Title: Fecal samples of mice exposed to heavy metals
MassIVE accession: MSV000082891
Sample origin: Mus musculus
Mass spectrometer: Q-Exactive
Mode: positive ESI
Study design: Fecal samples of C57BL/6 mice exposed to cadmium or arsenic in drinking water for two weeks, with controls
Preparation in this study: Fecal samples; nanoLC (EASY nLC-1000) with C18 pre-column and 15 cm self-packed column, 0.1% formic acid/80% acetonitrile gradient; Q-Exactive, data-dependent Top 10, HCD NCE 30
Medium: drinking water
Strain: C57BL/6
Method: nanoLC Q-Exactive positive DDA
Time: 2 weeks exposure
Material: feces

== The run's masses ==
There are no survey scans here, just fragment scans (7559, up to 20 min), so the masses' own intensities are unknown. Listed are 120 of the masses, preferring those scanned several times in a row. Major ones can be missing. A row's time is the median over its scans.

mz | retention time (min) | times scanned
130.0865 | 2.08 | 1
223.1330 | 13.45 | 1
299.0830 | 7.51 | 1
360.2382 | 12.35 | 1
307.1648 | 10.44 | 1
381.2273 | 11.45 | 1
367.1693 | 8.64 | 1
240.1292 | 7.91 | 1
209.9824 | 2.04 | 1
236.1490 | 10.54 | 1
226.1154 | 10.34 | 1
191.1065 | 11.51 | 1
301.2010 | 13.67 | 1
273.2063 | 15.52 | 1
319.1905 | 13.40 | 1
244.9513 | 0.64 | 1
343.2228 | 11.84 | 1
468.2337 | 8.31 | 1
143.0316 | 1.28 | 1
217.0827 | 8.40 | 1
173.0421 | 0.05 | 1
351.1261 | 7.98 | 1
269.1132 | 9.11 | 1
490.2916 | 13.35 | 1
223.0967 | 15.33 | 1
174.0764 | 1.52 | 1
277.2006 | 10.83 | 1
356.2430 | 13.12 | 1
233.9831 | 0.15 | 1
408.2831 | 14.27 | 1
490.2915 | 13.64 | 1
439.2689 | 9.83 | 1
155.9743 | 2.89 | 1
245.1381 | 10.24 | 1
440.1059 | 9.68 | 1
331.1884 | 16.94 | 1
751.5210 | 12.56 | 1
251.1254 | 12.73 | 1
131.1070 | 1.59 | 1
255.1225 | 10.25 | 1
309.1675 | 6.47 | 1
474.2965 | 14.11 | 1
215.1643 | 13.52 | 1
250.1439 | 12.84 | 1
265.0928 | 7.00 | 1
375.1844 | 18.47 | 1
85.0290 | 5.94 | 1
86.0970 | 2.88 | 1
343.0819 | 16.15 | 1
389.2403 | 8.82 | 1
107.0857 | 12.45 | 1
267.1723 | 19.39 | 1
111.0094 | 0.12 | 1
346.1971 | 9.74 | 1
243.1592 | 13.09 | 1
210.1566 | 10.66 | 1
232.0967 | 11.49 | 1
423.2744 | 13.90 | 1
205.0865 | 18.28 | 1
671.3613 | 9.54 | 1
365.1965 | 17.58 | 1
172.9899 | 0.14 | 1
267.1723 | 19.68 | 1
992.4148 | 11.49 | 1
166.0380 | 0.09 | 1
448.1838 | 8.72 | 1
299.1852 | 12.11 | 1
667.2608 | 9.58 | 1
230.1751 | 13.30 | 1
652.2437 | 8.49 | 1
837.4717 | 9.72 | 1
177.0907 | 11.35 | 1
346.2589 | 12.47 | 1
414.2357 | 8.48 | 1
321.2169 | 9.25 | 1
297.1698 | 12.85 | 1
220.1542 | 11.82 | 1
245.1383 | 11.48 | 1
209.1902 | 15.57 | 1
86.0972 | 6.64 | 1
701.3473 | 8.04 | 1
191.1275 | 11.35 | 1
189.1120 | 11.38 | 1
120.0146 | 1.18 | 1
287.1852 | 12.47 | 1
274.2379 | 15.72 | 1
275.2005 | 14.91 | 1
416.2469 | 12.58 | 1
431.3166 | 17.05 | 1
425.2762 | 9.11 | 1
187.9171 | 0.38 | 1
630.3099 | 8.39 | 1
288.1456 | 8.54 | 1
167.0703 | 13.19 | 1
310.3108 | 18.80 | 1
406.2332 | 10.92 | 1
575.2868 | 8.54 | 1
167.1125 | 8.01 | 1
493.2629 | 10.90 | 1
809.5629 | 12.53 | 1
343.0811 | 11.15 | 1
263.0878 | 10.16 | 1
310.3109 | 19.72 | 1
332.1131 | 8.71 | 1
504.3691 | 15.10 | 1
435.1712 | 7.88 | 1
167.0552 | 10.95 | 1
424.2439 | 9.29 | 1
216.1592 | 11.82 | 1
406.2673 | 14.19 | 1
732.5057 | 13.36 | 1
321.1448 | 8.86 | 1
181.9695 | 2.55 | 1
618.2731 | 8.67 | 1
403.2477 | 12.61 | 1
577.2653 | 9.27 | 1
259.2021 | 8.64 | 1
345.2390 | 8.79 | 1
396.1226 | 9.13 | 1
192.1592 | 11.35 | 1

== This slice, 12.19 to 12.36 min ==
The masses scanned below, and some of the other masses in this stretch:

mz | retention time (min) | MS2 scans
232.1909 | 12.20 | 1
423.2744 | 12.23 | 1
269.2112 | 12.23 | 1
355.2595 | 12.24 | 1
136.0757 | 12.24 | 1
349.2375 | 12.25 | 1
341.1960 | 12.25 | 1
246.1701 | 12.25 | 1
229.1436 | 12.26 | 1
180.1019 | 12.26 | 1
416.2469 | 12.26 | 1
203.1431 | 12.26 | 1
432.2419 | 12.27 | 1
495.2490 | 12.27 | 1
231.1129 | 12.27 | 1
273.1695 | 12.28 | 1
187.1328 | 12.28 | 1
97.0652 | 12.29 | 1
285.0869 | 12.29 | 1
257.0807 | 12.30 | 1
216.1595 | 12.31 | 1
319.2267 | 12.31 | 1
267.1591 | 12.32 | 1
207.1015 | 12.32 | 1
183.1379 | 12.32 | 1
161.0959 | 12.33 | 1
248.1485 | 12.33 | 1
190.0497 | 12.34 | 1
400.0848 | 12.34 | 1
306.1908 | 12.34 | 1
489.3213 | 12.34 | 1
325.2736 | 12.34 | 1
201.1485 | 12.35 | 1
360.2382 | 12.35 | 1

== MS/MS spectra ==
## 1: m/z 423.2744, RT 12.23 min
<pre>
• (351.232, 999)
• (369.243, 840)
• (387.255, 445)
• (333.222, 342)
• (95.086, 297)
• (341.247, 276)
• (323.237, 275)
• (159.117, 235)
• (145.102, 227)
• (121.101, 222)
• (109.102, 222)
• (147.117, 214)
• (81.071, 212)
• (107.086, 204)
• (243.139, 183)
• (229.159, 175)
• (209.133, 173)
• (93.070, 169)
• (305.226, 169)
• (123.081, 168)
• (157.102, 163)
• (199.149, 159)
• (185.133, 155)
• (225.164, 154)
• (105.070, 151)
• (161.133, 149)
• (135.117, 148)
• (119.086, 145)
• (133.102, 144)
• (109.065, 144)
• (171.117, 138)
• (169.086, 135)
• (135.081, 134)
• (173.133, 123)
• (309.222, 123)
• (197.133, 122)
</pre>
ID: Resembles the [M+H]+ spectrum of a known compound (CC(CCC(=O)O)C1CCC2C3C(=O)C(O)C4CC(O)CCC4(C)C3CCC12C, m/z 407.2792); the precursor differs by +O. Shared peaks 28, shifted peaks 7. Ion C24H39O6+, neutral C24H38O6. The link is tentative.
Fragment ions:
- m/z 81.071 C6H9+
- m/z 93.070 C7H9+
- m/z 95.086 C7H11+
- m/z 105.070 C8H9+
- m/z 107.086 C8H11+
- m/z 109.065 C7H9O+
- m/z 109.102 C8H13+
- m/z 119.086 C9H11+
- m/z 121.101 C9H13+
- m/z 123.081 C8H11O+
- m/z 133.102 C10H13+
- m/z 135.081 C9H11O+
- m/z 135.117 C10H15+
- m/z 145.102 C11H13+
- m/z 147.117 C11H15+
- m/z 157.102 C12H13+
- m/z 159.117 C12H15+
- m/z 161.133 C12H17+
- m/z 171.117 C13H15+
- m/z 173.133 C13H17+
- m/z 185.133 C14H17+
- m/z 197.133 C15H17+
- m/z 199.149 C15H19+
- m/z 225.164 C17H21+
- m/z 229.159 C16H21O+
- m/z 309.222 C22H29O+
- m/z 323.237 C23H31O+
- m/z 333.222 C24H29O+
- m/z 341.247 C23H33O2+
- m/z 351.232 C24H31O2+
- m/z 369.243 C24H33O3+
- m/z 387.255 C24H35O4+

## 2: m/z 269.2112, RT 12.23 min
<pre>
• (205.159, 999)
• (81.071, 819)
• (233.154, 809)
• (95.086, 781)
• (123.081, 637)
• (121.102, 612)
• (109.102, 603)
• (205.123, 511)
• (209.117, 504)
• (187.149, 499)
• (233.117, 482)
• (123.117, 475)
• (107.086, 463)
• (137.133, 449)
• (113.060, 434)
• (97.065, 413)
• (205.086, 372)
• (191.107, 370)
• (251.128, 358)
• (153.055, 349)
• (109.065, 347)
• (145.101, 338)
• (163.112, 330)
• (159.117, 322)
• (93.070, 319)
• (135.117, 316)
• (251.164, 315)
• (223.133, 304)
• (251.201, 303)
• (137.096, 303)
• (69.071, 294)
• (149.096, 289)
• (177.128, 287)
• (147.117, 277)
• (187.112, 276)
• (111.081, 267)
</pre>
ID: Ion formula C16H29O3+; adduct and structure open.
Fragment ions:
- m/z 69.071 C5H9+
- m/z 81.071 C6H9+
- m/z 93.070 C7H9+
- m/z 95.086 C7H11+
- m/z 97.065 C6H9O+
- m/z 107.086 C8H11+
- m/z 109.065 C7H9O+
- m/z 109.102 C8H13+
- m/z 111.081 C7H11O+
- m/z 113.060 C6H9O2+
- m/z 121.102 C9H13+
- m/z 123.081 C8H11O+
- m/z 123.117 C9H15+
- m/z 135.117 C10H15+
- m/z 137.096 C9H13O+
- m/z 137.133 C10H17+
- m/z 145.101 C11H13+
- m/z 147.117 C11H15+
- m/z 187.149 C14H19+
- m/z 205.159 C14H21O+
- m/z 251.201 C16H27O2+

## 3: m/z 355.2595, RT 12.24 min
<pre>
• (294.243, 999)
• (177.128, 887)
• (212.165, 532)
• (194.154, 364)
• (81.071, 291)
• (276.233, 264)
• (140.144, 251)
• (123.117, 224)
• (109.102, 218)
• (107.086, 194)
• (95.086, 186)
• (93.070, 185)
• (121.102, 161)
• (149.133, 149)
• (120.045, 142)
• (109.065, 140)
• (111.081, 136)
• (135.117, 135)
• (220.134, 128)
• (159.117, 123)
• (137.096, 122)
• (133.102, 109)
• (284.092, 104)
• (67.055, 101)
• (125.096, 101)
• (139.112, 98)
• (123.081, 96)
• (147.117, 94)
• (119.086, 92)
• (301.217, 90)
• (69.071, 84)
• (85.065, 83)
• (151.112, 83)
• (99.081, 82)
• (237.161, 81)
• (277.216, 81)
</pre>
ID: Candidate ion formulas, none certain: C19H35N2O4+ 0.70. Top candidate: [M+H]+ of C19H34N2O4. Under C19H35N2O4+: peaks explained: 294.243 C18H32NO2+, 276.233 C18H30NO+, 237.161 C13H21N2O2+, 212.165 C12H22NO2+, 194.154 C12H20NO+, 177.128 C12H17O+, 159.117 C12H15+, 151.112 C10H15O+, 149.133 C11H17+, 147.117 C11H15+, 140.144 C9H18N+, 139.112 C9H15O+, 137.096 C9H13O+, 135.117 C10H15+, 133.102 C10H13+, 125.096 C8H13O+, 123.117 C9H15+, 123.081 C8H11O+, 121.102 C9H13+, 120.045 C7H6NO+, 119.086 C9H11+, 111.081 C7H11O+, 109.102 C8H13+, 109.065 C7H9O+, 107.086 C8H11+, 99.081 C6H11O+, 95.086 C7H11+, 93.070 C7H9+, 85.065 C5H9O+, 81.071 C6H9+, 69.071 C5H9+, 67.055 C5H7+.

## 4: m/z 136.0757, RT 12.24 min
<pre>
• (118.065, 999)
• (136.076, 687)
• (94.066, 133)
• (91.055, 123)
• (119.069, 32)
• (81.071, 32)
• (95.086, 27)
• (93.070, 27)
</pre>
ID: Ion formula C8H10NO+; adduct and structure open.
Fragment ions:
- m/z 91.055 C7H7+
- m/z 94.066 C6H8N+
- m/z 118.065 C8H8N+
- m/z 136.076 C8H10NO+ precursor

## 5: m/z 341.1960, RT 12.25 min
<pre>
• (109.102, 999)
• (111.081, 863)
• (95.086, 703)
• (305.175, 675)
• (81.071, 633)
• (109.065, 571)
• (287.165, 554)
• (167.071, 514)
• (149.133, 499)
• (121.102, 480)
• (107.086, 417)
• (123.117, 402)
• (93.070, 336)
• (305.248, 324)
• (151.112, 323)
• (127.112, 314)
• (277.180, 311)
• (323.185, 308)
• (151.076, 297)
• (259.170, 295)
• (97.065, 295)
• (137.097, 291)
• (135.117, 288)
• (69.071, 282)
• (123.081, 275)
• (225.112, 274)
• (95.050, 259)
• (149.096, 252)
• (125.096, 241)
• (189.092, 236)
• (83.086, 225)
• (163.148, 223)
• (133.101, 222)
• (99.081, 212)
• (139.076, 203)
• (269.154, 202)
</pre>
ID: Ion formula C18H29O6+; adduct and structure open.
Fragment ions:
- m/z 69.071 C5H9+
- m/z 81.071 C6H9+
- m/z 83.086 C6H11+
- m/z 93.070 C7H9+
- m/z 95.050 C6H7O+
- m/z 95.086 C7H11+
- m/z 97.065 C6H9O+
- m/z 99.081 C6H11O+
- m/z 107.086 C8H11+
- m/z 109.065 C7H9O+
- m/z 109.102 C8H13+
- m/z 111.081 C7H11O+
- m/z 121.102 C9H13+
- m/z 123.081 C8H11O+
- m/z 123.117 C9H15+
- m/z 125.096 C8H13O+
- m/z 127.112 C8H15O+
- m/z 133.101 C10H13+
- m/z 135.117 C10H15+
- m/z 137.097 C9H13O+
- m/z 139.076 C8H11O2+
- m/z 149.096 C10H13O+
- m/z 149.133 C11H17+
- m/z 151.076 C9H11O2+
- m/z 151.112 C10H15O+
- m/z 163.148 C12H19+
- m/z 167.071 C9H11O3+
- m/z 225.112 C12H17O4+
- m/z 259.170 C17H23O2+
- m/z 269.154 C18H21O2+
- m/z 277.180 C17H25O3+
- m/z 287.165 C18H23O3+
- m/z 305.175 C18H25O4+
- m/z 323.185 C18H27O5+

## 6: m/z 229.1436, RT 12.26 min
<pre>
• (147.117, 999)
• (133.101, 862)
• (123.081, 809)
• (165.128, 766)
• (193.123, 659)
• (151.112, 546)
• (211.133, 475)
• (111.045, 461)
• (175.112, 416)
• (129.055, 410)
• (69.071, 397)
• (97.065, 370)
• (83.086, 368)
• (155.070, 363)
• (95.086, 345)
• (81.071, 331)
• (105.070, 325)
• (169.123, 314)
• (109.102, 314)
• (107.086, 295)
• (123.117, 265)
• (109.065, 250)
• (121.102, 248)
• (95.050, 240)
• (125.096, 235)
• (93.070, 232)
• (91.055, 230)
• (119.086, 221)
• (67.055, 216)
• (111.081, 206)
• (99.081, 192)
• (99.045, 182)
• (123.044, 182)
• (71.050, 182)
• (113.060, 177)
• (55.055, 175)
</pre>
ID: Ion formula C12H21O4+; adduct and structure open.
Fragment ions:
- m/z 55.055 C4H7+
- m/z 67.055 C5H7+
- m/z 69.071 C5H9+
- m/z 71.050 C4H7O+
- m/z 81.071 C6H9+
- m/z 83.086 C6H11+
- m/z 91.055 C7H7+
- m/z 93.070 C7H9+
- m/z 95.050 C6H7O+
- m/z 95.086 C7H11+
- m/z 97.065 C6H9O+
- m/z 99.045 C5H7O2+
- m/z 99.081 C6H11O+
- m/z 105.070 C8H9+
- m/z 107.086 C8H11+
- m/z 109.065 C7H9O+
- m/z 109.102 C8H13+
- m/z 111.045 C6H7O2+
- m/z 111.081 C7H11O+
- m/z 113.060 C6H9O2+
- m/z 119.086 C9H11+
- m/z 121.102 C9H13+
- m/z 123.044 C7H7O2+
- m/z 123.081 C8H11O+
- m/z 123.117 C9H15+
- m/z 125.096 C8H13O+
- m/z 129.055 C6H9O3+
- m/z 133.101 C10H13+
- m/z 147.117 C11H15+
- m/z 151.112 C10H15O+
- m/z 155.070 C8H11O3+
- m/z 165.128 C11H17O+
- m/z 169.123 C10H17O2+
- m/z 175.112 C12H15O+
- m/z 193.123 C12H17O2+
- m/z 211.133 C12H19O3+

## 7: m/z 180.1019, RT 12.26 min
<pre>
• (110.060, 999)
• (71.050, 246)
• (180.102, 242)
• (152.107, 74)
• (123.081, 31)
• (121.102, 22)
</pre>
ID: Ion C10H14NO2+, likely [M+H]+ of C10H13NO2; structure open.
Possible structures for C10H13NO2 [M+H]+ (probability):
- 2-[[(2S)-oxolan-2-yl]amino]phenol, Oc1ccccc1NC1CCCO1, p=4%
- N-(4-hydroxyphenyl)butanamide, CCCC(=O)Nc1ccc(O)cc1, p=4%
- N-(2-hydroxyphenyl)butanamide, CCCC(=O)Nc1ccccc1O, p=3%
- not listed, p=89%
Fragment ions:
- m/z 71.050 C4H7O+
- m/z 110.060 C6H8NO+
- m/z 152.107 C9H14NO+
- m/z 180.102 C10H14NO2+ precursor

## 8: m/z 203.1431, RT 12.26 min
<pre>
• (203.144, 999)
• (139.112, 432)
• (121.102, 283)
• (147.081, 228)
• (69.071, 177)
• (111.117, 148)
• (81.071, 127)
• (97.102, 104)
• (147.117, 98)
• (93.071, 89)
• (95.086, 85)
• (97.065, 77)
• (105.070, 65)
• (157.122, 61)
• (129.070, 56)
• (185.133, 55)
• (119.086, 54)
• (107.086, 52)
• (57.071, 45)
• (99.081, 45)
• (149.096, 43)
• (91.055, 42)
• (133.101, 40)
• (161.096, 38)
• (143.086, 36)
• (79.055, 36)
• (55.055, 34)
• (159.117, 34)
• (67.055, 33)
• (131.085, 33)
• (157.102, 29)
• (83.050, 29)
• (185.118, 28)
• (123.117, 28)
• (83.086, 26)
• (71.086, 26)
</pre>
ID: Ion formula C14H19O+; adduct and structure open.
Fragment ions:
- m/z 55.055 C4H7+
- m/z 57.071 C4H9+
- m/z 67.055 C5H7+
- m/z 69.071 C5H9+
- m/z 71.086 C5H11+
- m/z 79.055 C6H7+
- m/z 81.071 C6H9+
- m/z 83.050 C5H7O+
- m/z 83.086 C6H11+
- m/z 91.055 C7H7+
- m/z 93.071 C7H9+
- m/z 95.086 C7H11+
- m/z 97.065 C6H9O+
- m/z 97.102 C7H13+
- m/z 99.081 C6H11O+
- m/z 105.070 C8H9+
- m/z 107.086 C8H11+
- m/z 111.117 C8H15+
- m/z 119.086 C9H11+
- m/z 121.102 C9H13+
- m/z 123.117 C9H15+
- m/z 129.070 C10H9+
- m/z 131.085 C10H11+
- m/z 133.101 C10H13+
- m/z 139.112 C9H15O+
- m/z 143.086 C11H11+
- m/z 147.081 C10H11O+
- m/z 147.117 C11H15+
- m/z 149.096 C10H13O+
- m/z 157.102 C12H13+
- m/z 159.117 C12H15+
- m/z 161.096 C11H13O+
- m/z 185.133 C14H17+
- m/z 203.144 C14H19O+ precursor

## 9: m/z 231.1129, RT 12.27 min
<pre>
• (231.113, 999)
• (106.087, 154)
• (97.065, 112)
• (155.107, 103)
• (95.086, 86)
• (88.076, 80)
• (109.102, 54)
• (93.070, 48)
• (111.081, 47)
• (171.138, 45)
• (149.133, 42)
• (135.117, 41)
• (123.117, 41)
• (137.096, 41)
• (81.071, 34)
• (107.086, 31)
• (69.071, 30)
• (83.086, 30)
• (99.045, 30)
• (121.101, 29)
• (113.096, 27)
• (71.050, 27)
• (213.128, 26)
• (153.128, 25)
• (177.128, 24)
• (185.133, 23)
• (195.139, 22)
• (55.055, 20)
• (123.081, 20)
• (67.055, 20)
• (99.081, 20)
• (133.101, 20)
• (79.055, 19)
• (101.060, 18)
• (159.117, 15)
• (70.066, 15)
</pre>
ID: Ion formula probably C13H15N2O2+.
Fragment ions:
- m/z 55.055 C4H7+
- m/z 67.055 C5H7+
- m/z 69.071 C5H9+
- m/z 70.066 C4H8N+
- m/z 71.050 C4H7O+
- m/z 79.055 C6H7+
- m/z 81.071 C6H9+
- m/z 83.086 C6H11+
- m/z 88.076 C4H10NO+
- m/z 93.070 C7H9+
- m/z 95.086 C7H11+
- m/z 97.065 C6H9O+
- m/z 99.045 C5H7O2+
- m/z 99.081 C6H11O+
- m/z 101.060 C5H9O2+
- m/z 107.086 C8H11+
- m/z 111.081 C7H11O+
- m/z 121.101 C9H13+
- m/z 123.081 C8H11O+
- m/z 133.101 C10H13+
- m/z 135.117 C10H15+
- m/z 137.096 C9H13O+
- m/z 159.117 C12H15+
- m/z 231.113 C13H15N2O2+ precursor

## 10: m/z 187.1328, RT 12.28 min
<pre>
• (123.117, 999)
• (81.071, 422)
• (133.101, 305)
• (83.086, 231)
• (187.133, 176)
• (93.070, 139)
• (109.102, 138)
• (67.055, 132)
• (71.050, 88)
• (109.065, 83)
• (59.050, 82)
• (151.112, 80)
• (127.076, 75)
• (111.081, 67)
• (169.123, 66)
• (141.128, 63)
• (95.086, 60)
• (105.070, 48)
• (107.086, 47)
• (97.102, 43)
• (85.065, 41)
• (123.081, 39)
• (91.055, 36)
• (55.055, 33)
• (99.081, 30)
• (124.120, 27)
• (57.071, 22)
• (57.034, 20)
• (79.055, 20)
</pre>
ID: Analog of 3-hydroxy-8-undecenoic acid (CCC=CCCCCC(O)CC(=O)O); mass difference -14.0157, -CH2. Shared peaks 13, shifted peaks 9. Formula C10H18O3, [M+H]+. The link is tentative.
Fragment ions:
- m/z 55.055 C4H7+
- m/z 57.034 C3H5O+
- m/z 57.071 C4H9+
- m/z 59.050 C3H7O+
- m/z 67.055 C5H7+
- m/z 71.050 C4H7O+
- m/z 79.055 C6H7+
- m/z 81.071 C6H9+
- m/z 83.086 C6H11+
- m/z 85.065 C5H9O+
- m/z 91.055 C7H7+
- m/z 93.070 C7H9+
- m/z 95.086 C7H11+
- m/z 97.102 C7H13+
- m/z 105.070 C8H9+
- m/z 107.086 C8H11+
- m/z 109.065 C7H9O+
- m/z 109.102 C8H13+
- m/z 123.081 C8H11O+
- m/z 123.117 C9H15+
- m/z 127.076 C7H11O2+
- m/z 133.101 C10H13+
- m/z 141.128 C9H17O+
- m/z 151.112 C10H15O+
- m/z 169.123 C10H17O2+
- m/z 187.133 C10H19O3+ precursor

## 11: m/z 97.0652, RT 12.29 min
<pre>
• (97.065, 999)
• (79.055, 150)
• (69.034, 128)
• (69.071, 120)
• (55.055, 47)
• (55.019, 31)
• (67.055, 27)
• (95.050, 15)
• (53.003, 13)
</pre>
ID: Ion formula C6H9O+; adduct and structure open.
Fragment ions:
- m/z 53.003 C3HO+
- m/z 55.019 C3H3O+
- m/z 55.055 C4H7+
- m/z 67.055 C5H7+
- m/z 69.034 C4H5O+
- m/z 69.071 C5H9+
- m/z 79.055 C6H7+
- m/z 97.065 C6H9O+ precursor

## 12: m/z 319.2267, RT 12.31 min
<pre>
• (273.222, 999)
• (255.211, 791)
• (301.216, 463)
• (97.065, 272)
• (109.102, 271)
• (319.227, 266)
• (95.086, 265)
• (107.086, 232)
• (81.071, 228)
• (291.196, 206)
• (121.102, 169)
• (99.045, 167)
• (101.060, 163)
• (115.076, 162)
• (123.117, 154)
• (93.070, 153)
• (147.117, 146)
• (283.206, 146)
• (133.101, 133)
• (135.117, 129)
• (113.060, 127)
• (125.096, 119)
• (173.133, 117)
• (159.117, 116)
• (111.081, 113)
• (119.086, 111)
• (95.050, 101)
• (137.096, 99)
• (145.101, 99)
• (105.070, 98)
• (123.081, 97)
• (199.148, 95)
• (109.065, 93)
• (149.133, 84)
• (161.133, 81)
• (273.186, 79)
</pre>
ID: Ion formula C20H31O3+; adduct and structure open.
Fragment ions:
- m/z 81.071 C6H9+
- m/z 93.070 C7H9+
- m/z 95.050 C6H7O+
- m/z 95.086 C7H11+
- m/z 97.065 C6H9O+
- m/z 99.045 C5H7O2+
- m/z 101.060 C5H9O2+
- m/z 105.070 C8H9+
- m/z 107.086 C8H11+
- m/z 109.065 C7H9O+
- m/z 109.102 C8H13+
- m/z 111.081 C7H11O+
- m/z 113.060 C6H9O2+
- m/z 115.076 C6H11O2+
- m/z 119.086 C9H11+
- m/z 121.102 C9H13+
- m/z 123.081 C8H11O+
- m/z 123.117 C9H15+
- m/z 125.096 C8H13O+
- m/z 133.101 C10H13+
- m/z 135.117 C10H15+
- m/z 137.096 C9H13O+
- m/z 145.101 C11H13+
- m/z 147.117 C11H15+
- m/z 149.133 C11H17+
- m/z 159.117 C12H15+
- m/z 161.133 C12H17+
- m/z 173.133 C13H17+
- m/z 199.148 C15H19+
- m/z 255.211 C19H27+
- m/z 273.186 C18H25O2+
- m/z 273.222 C19H29O+
- m/z 283.206 C20H27O+
- m/z 291.196 C18H27O3+
- m/z 301.216 C20H29O2+
- m/z 319.227 C20H31O3+ precursor

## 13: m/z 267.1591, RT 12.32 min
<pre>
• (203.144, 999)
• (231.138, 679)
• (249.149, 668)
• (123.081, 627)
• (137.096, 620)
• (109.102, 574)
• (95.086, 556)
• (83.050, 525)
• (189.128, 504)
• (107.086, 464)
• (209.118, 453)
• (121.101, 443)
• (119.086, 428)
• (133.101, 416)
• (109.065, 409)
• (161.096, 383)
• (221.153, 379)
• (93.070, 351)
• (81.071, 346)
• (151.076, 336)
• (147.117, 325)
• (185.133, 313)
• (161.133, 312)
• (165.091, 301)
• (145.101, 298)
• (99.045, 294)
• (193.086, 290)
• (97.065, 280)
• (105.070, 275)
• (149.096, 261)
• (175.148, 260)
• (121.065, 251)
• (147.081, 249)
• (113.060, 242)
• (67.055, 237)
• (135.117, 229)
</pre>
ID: Ion formula C15H23O4+; adduct and structure open.
Fragment ions:
- m/z 67.055 C5H7+
- m/z 81.071 C6H9+
- m/z 83.050 C5H7O+
- m/z 93.070 C7H9+
- m/z 95.086 C7H11+
- m/z 97.065 C6H9O+
- m/z 99.045 C5H7O2+
- m/z 105.070 C8H9+
- m/z 107.086 C8H11+
- m/z 109.065 C7H9O+
- m/z 109.102 C8H13+
- m/z 113.060 C6H9O2+
- m/z 119.086 C9H11+
- m/z 121.065 C8H9O+
- m/z 121.101 C9H13+
- m/z 123.081 C8H11O+
- m/z 133.101 C10H13+
- m/z 135.117 C10H15+
- m/z 137.096 C9H13O+
- m/z 145.101 C11H13+
- m/z 147.081 C10H11O+
- m/z 147.117 C11H15+
- m/z 149.096 C10H13O+
- m/z 151.076 C9H11O2+
- m/z 161.096 C11H13O+
- m/z 161.133 C12H17+
- m/z 165.091 C10H13O2+
- m/z 175.148 C13H19+
- m/z 185.133 C14H17+
- m/z 189.128 C13H17O+
- m/z 193.086 C11H13O3+
- m/z 203.144 C14H19O+
- m/z 209.118 C12H17O3+
- m/z 221.153 C14H21O2+
- m/z 231.138 C15H19O2+
- m/z 249.149 C15H21O3+

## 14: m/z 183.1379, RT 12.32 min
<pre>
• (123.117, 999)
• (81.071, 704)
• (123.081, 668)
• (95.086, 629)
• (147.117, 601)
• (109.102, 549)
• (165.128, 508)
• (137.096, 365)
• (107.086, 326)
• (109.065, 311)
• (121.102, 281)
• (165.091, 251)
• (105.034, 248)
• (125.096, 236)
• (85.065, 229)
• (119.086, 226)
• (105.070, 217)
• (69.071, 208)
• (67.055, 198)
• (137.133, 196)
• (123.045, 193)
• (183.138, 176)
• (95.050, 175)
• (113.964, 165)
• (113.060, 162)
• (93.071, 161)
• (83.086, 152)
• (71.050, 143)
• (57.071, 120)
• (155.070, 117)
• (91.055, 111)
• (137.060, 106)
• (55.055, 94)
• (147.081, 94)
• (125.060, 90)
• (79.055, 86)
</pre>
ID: Ion formula C11H19O2+; adduct and structure open.
Fragment ions:
- m/z 55.055 C4H7+
- m/z 57.071 C4H9+
- m/z 67.055 C5H7+
- m/z 69.071 C5H9+
- m/z 71.050 C4H7O+
- m/z 79.055 C6H7+
- m/z 81.071 C6H9+
- m/z 83.086 C6H11+
- m/z 85.065 C5H9O+
- m/z 91.055 C7H7+
- m/z 93.071 C7H9+
- m/z 95.050 C6H7O+
- m/z 95.086 C7H11+
- m/z 105.070 C8H9+
- m/z 107.086 C8H11+
- m/z 109.065 C7H9O+
- m/z 109.102 C8H13+
- m/z 113.060 C6H9O2+
- m/z 119.086 C9H11+
- m/z 121.102 C9H13+
- m/z 123.081 C8H11O+
- m/z 123.117 C9H15+
- m/z 125.060 C7H9O2+
- m/z 125.096 C8H13O+
- m/z 137.096 C9H13O+
- m/z 137.133 C10H17+
- m/z 147.117 C11H15+
- m/z 165.128 C11H17O+
- m/z 183.138 C11H19O2+ precursor

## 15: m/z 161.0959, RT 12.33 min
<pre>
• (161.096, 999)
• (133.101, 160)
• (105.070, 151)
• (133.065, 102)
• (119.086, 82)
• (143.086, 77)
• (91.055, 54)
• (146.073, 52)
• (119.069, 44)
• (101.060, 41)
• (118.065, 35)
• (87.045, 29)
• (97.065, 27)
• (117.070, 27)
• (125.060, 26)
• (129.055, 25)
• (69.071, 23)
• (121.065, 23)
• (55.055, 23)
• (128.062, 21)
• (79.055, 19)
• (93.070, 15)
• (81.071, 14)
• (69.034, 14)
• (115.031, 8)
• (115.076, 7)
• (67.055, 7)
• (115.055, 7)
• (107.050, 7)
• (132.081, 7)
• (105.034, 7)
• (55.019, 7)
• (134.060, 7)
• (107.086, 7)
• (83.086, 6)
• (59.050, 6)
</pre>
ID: Ion formula C11H13O+; adduct and structure open.
Fragment ions:
- m/z 55.019 C3H3O+
- m/z 55.055 C4H7+
- m/z 67.055 C5H7+
- m/z 69.034 C4H5O+
- m/z 69.071 C5H9+
- m/z 79.055 C6H7+
- m/z 81.071 C6H9+
- m/z 91.055 C7H7+
- m/z 93.070 C7H9+
- m/z 97.065 C6H9O+
- m/z 105.034 C7H5O+
- m/z 105.070 C8H9+
- m/z 107.050 C7H7O+
- m/z 107.086 C8H11+
- m/z 115.055 C9H7+
- m/z 117.070 C9H9+
- m/z 119.086 C9H11+
- m/z 121.065 C8H9O+
- m/z 128.062 C10H8+•
- m/z 133.065 C9H9O+
- m/z 133.101 C10H13+
- m/z 143.086 C11H11+
- m/z 146.073 C10H10O+•
- m/z 161.096 C11H13O+ precursor

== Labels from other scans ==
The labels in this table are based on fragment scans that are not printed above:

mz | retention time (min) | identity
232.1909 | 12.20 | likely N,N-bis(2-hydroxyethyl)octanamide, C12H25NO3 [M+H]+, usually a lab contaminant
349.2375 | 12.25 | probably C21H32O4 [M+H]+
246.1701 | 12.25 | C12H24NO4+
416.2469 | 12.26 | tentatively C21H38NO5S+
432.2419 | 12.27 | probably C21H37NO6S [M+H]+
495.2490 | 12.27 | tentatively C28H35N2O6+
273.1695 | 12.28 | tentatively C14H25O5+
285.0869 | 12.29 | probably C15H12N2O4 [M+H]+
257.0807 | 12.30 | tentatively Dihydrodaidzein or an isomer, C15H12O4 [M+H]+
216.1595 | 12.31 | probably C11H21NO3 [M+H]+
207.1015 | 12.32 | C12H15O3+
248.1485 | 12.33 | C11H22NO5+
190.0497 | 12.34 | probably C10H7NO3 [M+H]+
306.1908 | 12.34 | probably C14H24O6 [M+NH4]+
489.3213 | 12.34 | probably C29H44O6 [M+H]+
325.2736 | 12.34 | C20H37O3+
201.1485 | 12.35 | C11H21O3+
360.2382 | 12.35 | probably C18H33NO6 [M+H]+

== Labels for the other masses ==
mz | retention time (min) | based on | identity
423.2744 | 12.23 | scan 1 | probably C24H38O6 [M+H]+
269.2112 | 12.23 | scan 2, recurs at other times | C16H29O3+ (perhaps background, or a peak's tail)
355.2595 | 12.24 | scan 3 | no label
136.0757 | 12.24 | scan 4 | C8H10NO+
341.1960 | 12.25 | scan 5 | C18H29O6+
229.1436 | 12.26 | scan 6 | C12H21O4+
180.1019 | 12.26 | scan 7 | probably C10H13NO2 [M+H]+
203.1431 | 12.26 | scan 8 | C14H19O+
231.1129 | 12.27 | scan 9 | tentatively C13H15N2O2+
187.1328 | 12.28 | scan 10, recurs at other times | probably C10H18O3 [M+H]+ (perhaps background, or a peak's tail)
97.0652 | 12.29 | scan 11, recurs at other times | C6H9O+ (perhaps background, or a peak's tail)
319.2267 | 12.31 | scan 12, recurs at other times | C20H31O3+ (perhaps background, or a peak's tail)
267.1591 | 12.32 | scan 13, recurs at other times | C15H23O4+ (perhaps background, or a peak's tail)
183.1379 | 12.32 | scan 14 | C11H19O2+
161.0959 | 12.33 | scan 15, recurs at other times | C11H13O+ (perhaps background, or a peak's tail)
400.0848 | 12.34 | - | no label